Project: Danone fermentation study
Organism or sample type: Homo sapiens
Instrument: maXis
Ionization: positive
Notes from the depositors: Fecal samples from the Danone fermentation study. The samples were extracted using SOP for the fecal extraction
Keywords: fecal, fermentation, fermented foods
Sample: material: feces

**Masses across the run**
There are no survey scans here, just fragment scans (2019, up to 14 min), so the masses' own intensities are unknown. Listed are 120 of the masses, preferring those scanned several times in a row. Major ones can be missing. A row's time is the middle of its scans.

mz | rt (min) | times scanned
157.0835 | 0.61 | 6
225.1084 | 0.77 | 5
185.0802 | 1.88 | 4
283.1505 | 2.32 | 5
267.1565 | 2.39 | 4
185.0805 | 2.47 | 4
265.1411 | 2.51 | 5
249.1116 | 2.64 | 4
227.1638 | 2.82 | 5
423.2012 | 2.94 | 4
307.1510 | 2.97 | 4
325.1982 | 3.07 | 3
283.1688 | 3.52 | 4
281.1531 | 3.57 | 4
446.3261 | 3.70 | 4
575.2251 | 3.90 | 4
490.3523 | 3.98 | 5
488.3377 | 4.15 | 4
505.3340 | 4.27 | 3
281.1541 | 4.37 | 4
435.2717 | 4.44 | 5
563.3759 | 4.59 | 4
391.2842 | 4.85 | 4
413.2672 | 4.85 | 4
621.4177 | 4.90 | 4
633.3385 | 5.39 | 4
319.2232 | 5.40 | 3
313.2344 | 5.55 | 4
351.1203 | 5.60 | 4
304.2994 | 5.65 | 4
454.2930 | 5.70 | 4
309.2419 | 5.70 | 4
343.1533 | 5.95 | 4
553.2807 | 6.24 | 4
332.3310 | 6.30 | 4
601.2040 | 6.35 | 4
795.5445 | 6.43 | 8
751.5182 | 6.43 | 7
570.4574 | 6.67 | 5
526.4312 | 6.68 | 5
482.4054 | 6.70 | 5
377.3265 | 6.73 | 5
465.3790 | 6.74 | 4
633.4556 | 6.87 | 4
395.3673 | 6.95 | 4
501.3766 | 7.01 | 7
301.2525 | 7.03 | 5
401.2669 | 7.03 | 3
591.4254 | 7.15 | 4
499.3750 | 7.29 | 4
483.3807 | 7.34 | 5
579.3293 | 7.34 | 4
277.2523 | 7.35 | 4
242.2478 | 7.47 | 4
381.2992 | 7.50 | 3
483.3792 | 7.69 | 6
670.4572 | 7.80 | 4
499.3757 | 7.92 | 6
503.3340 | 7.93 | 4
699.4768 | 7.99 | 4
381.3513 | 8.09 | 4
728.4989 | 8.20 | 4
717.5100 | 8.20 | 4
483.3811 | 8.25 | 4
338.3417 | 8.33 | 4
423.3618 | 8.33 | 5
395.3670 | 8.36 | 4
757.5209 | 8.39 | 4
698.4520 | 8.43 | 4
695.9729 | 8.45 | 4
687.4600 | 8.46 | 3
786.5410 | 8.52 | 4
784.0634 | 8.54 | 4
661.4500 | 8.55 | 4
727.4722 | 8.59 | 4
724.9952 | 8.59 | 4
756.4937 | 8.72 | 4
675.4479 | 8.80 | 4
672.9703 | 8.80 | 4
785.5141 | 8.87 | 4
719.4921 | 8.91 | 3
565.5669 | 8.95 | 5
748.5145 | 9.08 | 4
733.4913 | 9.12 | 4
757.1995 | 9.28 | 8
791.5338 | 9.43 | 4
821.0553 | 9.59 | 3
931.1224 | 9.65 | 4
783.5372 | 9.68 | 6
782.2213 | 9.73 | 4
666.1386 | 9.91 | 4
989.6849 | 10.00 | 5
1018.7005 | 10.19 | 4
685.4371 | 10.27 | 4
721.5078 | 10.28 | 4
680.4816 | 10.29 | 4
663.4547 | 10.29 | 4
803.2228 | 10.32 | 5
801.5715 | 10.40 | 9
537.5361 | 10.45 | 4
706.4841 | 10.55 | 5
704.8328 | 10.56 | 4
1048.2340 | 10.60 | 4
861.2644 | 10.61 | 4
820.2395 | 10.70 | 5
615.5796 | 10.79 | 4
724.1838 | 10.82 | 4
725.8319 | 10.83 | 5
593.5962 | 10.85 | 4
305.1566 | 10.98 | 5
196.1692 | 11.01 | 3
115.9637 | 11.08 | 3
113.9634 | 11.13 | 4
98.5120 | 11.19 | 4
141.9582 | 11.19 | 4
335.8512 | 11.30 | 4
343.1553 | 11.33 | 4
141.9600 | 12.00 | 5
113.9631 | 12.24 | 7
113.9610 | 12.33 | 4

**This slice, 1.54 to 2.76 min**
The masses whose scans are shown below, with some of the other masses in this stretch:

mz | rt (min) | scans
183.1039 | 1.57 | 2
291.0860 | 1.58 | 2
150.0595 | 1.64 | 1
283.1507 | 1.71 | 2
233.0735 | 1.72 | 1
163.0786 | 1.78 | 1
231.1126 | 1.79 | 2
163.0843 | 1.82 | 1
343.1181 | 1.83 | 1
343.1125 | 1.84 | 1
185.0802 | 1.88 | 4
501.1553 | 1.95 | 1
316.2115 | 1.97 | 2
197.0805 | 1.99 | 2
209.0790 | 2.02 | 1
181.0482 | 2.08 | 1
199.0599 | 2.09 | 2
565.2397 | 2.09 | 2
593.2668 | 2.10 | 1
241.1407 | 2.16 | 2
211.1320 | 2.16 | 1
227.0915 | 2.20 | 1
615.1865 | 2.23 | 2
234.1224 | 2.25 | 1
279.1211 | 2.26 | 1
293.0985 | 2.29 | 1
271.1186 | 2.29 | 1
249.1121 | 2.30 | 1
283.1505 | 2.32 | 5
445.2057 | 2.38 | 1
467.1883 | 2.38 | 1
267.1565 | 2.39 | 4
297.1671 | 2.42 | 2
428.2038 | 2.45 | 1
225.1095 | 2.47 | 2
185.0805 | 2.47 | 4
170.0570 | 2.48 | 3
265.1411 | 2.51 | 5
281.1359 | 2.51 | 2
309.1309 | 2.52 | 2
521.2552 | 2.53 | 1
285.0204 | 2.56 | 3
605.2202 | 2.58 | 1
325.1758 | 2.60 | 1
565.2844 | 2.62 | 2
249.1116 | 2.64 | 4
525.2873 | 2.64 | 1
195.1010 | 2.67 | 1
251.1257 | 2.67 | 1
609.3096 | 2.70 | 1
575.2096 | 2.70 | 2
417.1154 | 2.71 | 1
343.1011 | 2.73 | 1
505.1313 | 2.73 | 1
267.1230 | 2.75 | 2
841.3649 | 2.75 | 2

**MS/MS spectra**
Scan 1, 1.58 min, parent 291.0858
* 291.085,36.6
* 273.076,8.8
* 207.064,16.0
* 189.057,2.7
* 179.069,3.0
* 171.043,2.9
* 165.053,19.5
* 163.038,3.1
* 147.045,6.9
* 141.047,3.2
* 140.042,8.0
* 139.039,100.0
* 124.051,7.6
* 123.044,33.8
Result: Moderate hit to epicatechin, Oc1cc(O)c2c(c1)OC(c1ccc(O)c(O)c1)C(O)C2; C15H14O6 as [M+H]+. The formula is firmer than the structure. Could also be 3`,4,4`,5,7-Pentahydroxyflavan (Oc1cc(O)c2c(c1)OC(c1ccc(O)c(O)c1)CC2O). Compound class: Phenylpropanoids and polyketides / Flavonoids.
Peak assignments:
  123.044 C7H7O2+
  139.039 C7H7O3+
  147.045 C9H7O2+
  207.064 C11H11O4+
  291.085 precursor

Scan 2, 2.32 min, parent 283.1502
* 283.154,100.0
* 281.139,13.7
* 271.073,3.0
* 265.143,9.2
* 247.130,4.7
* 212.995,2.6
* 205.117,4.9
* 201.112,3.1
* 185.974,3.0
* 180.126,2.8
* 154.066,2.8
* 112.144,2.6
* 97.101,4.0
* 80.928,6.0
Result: Small ions: 97.101 C7H13+.

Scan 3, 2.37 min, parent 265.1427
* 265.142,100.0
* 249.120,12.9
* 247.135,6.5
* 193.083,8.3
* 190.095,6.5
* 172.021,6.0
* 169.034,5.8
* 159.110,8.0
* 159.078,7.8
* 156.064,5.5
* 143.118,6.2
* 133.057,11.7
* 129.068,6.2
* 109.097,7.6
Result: Ion formula C15H21O4+; adduct and structure open. A better scan would help confirm this.

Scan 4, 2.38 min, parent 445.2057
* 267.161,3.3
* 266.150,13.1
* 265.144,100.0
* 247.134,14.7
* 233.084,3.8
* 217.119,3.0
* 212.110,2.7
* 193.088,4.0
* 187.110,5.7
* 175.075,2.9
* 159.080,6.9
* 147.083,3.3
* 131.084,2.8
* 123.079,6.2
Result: Likely dihydrophaseic acid 4-O-glucoside, CC(C=CC1(O)C2(C)COC1(C)CC(OC1OC(CO)C(O)C(O)C1O)C2)=CC(=O)O or a close isomer (C21H32O10, [M+H]+). A better scan would help confirm this. Estimated probability 0.77.
Peak assignments:
  159.080 C11H11O+
  265.144 C15H21O4+
  266.150 C15H22O4+•

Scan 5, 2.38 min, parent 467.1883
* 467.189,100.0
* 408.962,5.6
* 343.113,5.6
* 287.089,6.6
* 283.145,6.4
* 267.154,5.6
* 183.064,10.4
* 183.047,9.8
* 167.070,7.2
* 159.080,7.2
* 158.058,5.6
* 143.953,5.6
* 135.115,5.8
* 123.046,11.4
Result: Elutes with scan 4, and together they fit one molecule, C21H32O10, as [M+H]+ there and [M+Na]+ here. That would make the ion C21H32NaO10+.

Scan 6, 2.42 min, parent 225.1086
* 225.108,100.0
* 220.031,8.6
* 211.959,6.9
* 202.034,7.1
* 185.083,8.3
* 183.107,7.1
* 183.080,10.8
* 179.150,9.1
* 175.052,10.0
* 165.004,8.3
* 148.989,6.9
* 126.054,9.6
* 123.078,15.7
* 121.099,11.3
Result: Best ion formula, uncertain: C10H18NaO4+. A better scan would help confirm this.

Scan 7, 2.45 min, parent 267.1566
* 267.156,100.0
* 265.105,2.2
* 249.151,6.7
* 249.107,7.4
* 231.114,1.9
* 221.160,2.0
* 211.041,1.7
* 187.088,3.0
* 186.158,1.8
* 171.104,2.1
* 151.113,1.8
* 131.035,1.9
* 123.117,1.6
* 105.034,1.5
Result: Ion formula C13H24NaO4+; adduct and structure open. A better scan would help confirm this.

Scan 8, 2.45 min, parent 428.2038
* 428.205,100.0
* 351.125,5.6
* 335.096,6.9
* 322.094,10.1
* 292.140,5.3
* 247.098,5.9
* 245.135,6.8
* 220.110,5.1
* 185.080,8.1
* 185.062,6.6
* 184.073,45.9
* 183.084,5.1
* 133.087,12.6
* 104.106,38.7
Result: A weak lead: LPC 9:1;O2, C17H34NO9P, [M+H]+. Estimated probability 0.58.
Peak assignments:
  104.106 C5H14NO+
  133.087 C6H13O3+
  184.073 C5H15NO4P+
  185.080 C9H13O4+
  220.110 C9H19NO3P+
  428.205 precursor

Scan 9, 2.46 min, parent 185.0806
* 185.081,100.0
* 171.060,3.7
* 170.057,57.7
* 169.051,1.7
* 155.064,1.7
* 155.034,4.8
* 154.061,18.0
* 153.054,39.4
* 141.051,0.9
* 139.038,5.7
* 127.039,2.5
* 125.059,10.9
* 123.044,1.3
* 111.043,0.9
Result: Tentatively 3,4,5-Trimethoxyphenol, COc1cc(O)cc(OC)c1OC (C9H12O4, [M+H]+). Estimated probability 0.51. Class: Phenols.
Peak assignments:
  125.059 C7H9O2+
  127.039 C6H7O3+
  139.038 C7H7O3+
  153.054 C8H9O3+
  155.034 C7H7O4+
  170.057 C8H10O4+•
  185.081 precursor
Ranked candidates for C9H12O4 [M+H]+:
  3,4,5-Trimethoxyphenol, COc1cc(O)cc(OC)c1OC, p=51%
  2,3,5-trimethoxyphenol, COc1cc(O)c(OC)c(OC)c1, p=6%
  2,4,5-trimethoxyphenol, COc1cc(OC)c(OC)cc1O, p=6%
  2,4,6-Trimethoxyphenol, COc1cc(OC)c(O)c(OC)c1, p=5%
  other, p=32%

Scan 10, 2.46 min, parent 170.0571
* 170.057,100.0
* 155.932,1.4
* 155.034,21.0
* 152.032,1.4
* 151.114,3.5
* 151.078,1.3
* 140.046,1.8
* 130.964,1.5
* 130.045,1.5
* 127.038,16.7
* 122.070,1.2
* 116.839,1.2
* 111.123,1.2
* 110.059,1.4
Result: Small ions: 155.034 C7H7O4+.

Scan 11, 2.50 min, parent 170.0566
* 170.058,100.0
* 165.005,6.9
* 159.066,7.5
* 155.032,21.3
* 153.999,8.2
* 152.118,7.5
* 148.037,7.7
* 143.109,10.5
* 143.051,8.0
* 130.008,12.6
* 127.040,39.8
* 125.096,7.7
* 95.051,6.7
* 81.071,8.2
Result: Unknown.

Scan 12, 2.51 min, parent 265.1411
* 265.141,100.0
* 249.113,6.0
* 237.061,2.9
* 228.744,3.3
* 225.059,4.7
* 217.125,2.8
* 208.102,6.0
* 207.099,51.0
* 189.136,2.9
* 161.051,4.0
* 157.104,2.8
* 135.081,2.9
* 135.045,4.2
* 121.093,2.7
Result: Best ion formula, uncertain: C13H22NaO4+. Estimated probability 0.60.
Peak assignments:
  135.045 C8H7O2+
  207.099 C10H16NaO3+
  265.141 precursor

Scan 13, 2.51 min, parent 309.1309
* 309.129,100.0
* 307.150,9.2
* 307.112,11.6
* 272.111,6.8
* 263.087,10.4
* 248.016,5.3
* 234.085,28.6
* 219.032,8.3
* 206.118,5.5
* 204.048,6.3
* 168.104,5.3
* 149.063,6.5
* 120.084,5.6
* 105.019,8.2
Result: Best ion formula, uncertain: C14H22NaO6+. A better scan would help confirm this.

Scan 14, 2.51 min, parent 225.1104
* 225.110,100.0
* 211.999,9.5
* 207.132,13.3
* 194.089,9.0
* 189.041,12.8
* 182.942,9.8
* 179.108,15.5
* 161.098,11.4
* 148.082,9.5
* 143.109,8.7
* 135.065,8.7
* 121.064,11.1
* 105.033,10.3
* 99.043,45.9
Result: Best ion formula, uncertain: C10H18NaO4+. A better scan would help confirm this.

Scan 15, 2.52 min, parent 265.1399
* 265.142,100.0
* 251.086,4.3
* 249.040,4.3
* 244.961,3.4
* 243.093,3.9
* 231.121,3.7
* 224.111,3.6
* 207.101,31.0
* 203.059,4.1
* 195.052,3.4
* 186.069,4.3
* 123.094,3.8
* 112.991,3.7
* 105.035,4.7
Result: Best ion formula, uncertain: C13H22NaO4+. A better scan would help confirm this.

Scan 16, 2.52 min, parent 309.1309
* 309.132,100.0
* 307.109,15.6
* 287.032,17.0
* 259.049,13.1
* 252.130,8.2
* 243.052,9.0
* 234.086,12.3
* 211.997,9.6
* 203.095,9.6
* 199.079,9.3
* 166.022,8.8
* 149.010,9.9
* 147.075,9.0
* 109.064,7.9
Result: Best ion formula, uncertain: C14H22NaO6+. A better scan would help confirm this.

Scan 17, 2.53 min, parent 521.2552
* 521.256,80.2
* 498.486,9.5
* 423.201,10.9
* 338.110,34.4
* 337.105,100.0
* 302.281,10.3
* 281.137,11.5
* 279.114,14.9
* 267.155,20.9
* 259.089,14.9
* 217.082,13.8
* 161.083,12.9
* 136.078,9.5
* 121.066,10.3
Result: Best ion formula, uncertain: C22H42NaO12+. This ion alone may not settle the call.

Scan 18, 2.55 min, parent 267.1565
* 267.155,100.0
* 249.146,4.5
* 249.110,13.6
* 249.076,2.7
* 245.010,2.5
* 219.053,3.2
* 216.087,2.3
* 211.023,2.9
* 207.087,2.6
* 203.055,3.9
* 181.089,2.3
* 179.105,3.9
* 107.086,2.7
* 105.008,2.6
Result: Best ion formula, uncertain: C13H24NaO4+. A better scan would help confirm this.

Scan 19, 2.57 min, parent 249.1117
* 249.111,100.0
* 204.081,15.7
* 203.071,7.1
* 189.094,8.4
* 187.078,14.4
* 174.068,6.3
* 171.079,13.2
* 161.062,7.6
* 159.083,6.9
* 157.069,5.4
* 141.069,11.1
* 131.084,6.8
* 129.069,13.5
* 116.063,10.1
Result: Best ion formula, uncertain: C14H17O4+.

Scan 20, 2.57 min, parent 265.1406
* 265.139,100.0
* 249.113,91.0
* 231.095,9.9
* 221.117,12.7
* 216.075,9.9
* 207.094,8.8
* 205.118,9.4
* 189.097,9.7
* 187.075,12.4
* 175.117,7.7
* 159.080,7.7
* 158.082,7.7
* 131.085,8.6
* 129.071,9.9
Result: Best ion formula, uncertain: C13H22NaO4+. A better scan would help confirm this.

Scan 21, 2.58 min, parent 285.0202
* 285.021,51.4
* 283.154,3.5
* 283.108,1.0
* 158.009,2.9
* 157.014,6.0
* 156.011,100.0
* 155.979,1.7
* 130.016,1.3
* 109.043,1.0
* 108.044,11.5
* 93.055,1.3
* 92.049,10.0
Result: Best structure, with high confidence: Sulfachloropyridazine, Nc1ccc(S(=O)(=O)Nc2ccc(Cl)nn2)cc1 (C10H9ClN4O2S, [M+H]+). Estimated probability 0.91. Class: Benzene and substituted derivatives.
Peak assignments:
  92.049 C6H6N+ (*c1ccc(N)cc1)
  108.044 C6H6NO+
  156.011 C6H6NO2S+ (*S(=O)(=O)c1ccc(N)cc1)
  285.021 precursor
Ranked candidates for C10H9ClN4O2S [M+H]+:
  Sulfachloropyridazine, Nc1ccc(S(=O)(=O)Nc2ccc(Cl)nn2)cc1, p=91%
  Sulfaclozine, Nc1ccc(S(=O)(=O)Nc2cncc(Cl)n2)cc1, p=4%
  other, p=5%

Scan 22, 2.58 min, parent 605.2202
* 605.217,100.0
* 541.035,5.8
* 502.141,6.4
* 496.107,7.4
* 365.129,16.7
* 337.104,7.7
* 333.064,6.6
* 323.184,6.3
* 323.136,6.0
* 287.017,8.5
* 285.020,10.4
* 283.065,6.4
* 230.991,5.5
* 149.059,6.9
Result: [M+Na]+ of C28H38O13; a weak lead is Lyoniresinol 9'-glucoside, COc1cc(C2c3c(cc(OC)c(O)c3OC)CC(CO)C2COC2OC(CO)C(O)C(O)C2O)cc(OC)c1O or something close to it. A better scan would help confirm this. Estimated probability 0.54.
Peak assignments:
  149.059 C9H9O2+
  283.065 C9H15O10+
  285.020 C9H10NaO9+
  337.104 C18H18NaO5+
  365.129 C11H25O13+
  605.217 precursor

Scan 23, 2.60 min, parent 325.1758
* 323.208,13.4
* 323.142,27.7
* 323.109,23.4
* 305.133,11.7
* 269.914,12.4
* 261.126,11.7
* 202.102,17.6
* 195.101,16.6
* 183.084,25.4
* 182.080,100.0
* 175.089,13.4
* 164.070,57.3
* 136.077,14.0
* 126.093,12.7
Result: Best ion formula, uncertain: C16H25N2O5+.

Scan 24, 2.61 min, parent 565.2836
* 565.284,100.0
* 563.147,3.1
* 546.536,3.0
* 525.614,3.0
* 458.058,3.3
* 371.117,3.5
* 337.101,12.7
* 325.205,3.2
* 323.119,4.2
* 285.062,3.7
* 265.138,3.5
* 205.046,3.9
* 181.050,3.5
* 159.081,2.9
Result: Best ion formula, uncertain: C24H46NaO13+. This ion alone may not settle the call.

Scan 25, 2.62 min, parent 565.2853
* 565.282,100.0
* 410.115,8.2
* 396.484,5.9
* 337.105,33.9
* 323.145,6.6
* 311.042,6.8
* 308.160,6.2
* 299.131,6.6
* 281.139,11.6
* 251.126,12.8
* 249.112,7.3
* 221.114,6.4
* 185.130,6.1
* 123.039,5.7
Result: Best ion formula, uncertain: C24H46NaO13+. This ion alone may not settle the call.

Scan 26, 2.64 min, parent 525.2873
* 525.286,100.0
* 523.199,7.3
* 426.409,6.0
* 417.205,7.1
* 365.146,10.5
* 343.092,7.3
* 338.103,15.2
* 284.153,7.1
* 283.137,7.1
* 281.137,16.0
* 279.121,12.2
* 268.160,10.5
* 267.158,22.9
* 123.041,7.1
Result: Ion formula C22H46NaO12+; adduct and structure open. This ion alone may not settle the call.

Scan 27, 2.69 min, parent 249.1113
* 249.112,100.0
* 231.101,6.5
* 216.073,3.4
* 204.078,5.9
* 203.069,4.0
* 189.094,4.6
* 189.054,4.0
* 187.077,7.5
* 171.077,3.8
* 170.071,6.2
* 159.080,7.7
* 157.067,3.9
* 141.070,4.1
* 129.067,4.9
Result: Ion formula C14H17O4+; adduct and structure open.

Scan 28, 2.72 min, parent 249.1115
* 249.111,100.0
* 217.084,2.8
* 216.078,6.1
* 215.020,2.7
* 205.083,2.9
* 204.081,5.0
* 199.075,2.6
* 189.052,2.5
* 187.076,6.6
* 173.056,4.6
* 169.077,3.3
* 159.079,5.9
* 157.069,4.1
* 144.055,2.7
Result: Ion formula C14H17O4+; adduct and structure open.

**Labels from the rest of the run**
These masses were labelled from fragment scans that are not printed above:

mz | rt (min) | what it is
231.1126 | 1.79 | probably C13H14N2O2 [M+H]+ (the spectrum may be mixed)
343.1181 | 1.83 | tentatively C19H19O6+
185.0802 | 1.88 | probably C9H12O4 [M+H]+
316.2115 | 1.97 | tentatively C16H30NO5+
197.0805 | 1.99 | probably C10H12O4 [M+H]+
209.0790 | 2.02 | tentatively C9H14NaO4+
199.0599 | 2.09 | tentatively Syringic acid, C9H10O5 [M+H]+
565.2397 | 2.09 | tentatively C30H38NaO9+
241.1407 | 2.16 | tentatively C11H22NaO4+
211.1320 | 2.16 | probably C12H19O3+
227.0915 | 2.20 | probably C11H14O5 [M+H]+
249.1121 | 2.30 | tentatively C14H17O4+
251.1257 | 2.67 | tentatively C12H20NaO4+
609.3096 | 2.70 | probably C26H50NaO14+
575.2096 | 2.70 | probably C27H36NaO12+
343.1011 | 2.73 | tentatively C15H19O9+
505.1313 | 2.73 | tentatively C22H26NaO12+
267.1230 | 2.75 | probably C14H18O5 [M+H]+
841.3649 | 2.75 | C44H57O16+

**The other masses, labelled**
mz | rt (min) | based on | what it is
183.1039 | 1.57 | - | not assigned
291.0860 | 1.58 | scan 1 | tentatively epicatechin or an isomer, C15H14O6 [M+H]+
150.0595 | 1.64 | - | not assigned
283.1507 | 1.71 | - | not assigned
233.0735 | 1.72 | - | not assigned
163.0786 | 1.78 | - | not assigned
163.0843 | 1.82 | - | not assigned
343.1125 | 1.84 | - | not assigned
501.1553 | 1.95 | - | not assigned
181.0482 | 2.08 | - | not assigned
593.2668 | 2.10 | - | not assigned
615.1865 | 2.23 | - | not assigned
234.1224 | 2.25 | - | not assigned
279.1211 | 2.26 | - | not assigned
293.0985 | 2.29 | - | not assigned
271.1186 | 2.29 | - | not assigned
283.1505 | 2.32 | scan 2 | not assigned
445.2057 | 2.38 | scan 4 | likely dihydrophaseic acid 4-O-glucoside or an isomer, C21H32O10 [M+H]+
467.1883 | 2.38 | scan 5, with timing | probably [M+Na]+ of the molecule that gives 445.2057 (likely dihydrophaseic acid 4-O-glucoside or an isomer)
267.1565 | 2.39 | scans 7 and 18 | probably C13H24NaO4+
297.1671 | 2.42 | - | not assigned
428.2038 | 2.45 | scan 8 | tentatively LPC 9:1;O2, C17H34NO9P [M+H]+
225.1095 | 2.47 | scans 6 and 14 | tentatively C10H18NaO4+
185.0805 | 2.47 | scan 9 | tentatively 3,4,5-Trimethoxyphenol, C9H12O4 [M+H]+
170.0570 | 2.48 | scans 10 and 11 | not assigned
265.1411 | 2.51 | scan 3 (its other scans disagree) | probably C15H21O4+
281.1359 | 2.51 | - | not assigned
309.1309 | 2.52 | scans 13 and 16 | tentatively C14H22NaO6+
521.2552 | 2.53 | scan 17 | tentatively C22H42NaO12+
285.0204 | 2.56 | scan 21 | Sulfachloropyridazine, C10H9ClN4O2S [M+H]+, often an added standard
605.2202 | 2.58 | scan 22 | tentatively Lyoniresinol 9'-glucoside or an isomer, C28H38O13 [M+Na]+
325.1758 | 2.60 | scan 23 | tentatively C16H25N2O5+
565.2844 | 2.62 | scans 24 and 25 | tentatively C24H46NaO13+
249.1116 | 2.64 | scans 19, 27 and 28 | tentatively C14H17O4+
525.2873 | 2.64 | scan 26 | probably C22H46NaO12+
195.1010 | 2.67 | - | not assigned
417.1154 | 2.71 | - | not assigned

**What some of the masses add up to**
- At 2.38 min, 2 masses probably come from one molecule, likely dihydrophaseic acid 4-O-glucoside or an isomer (C21H32O10): 445.2057 [M+H]+ and 467.1883 [M+Na]+.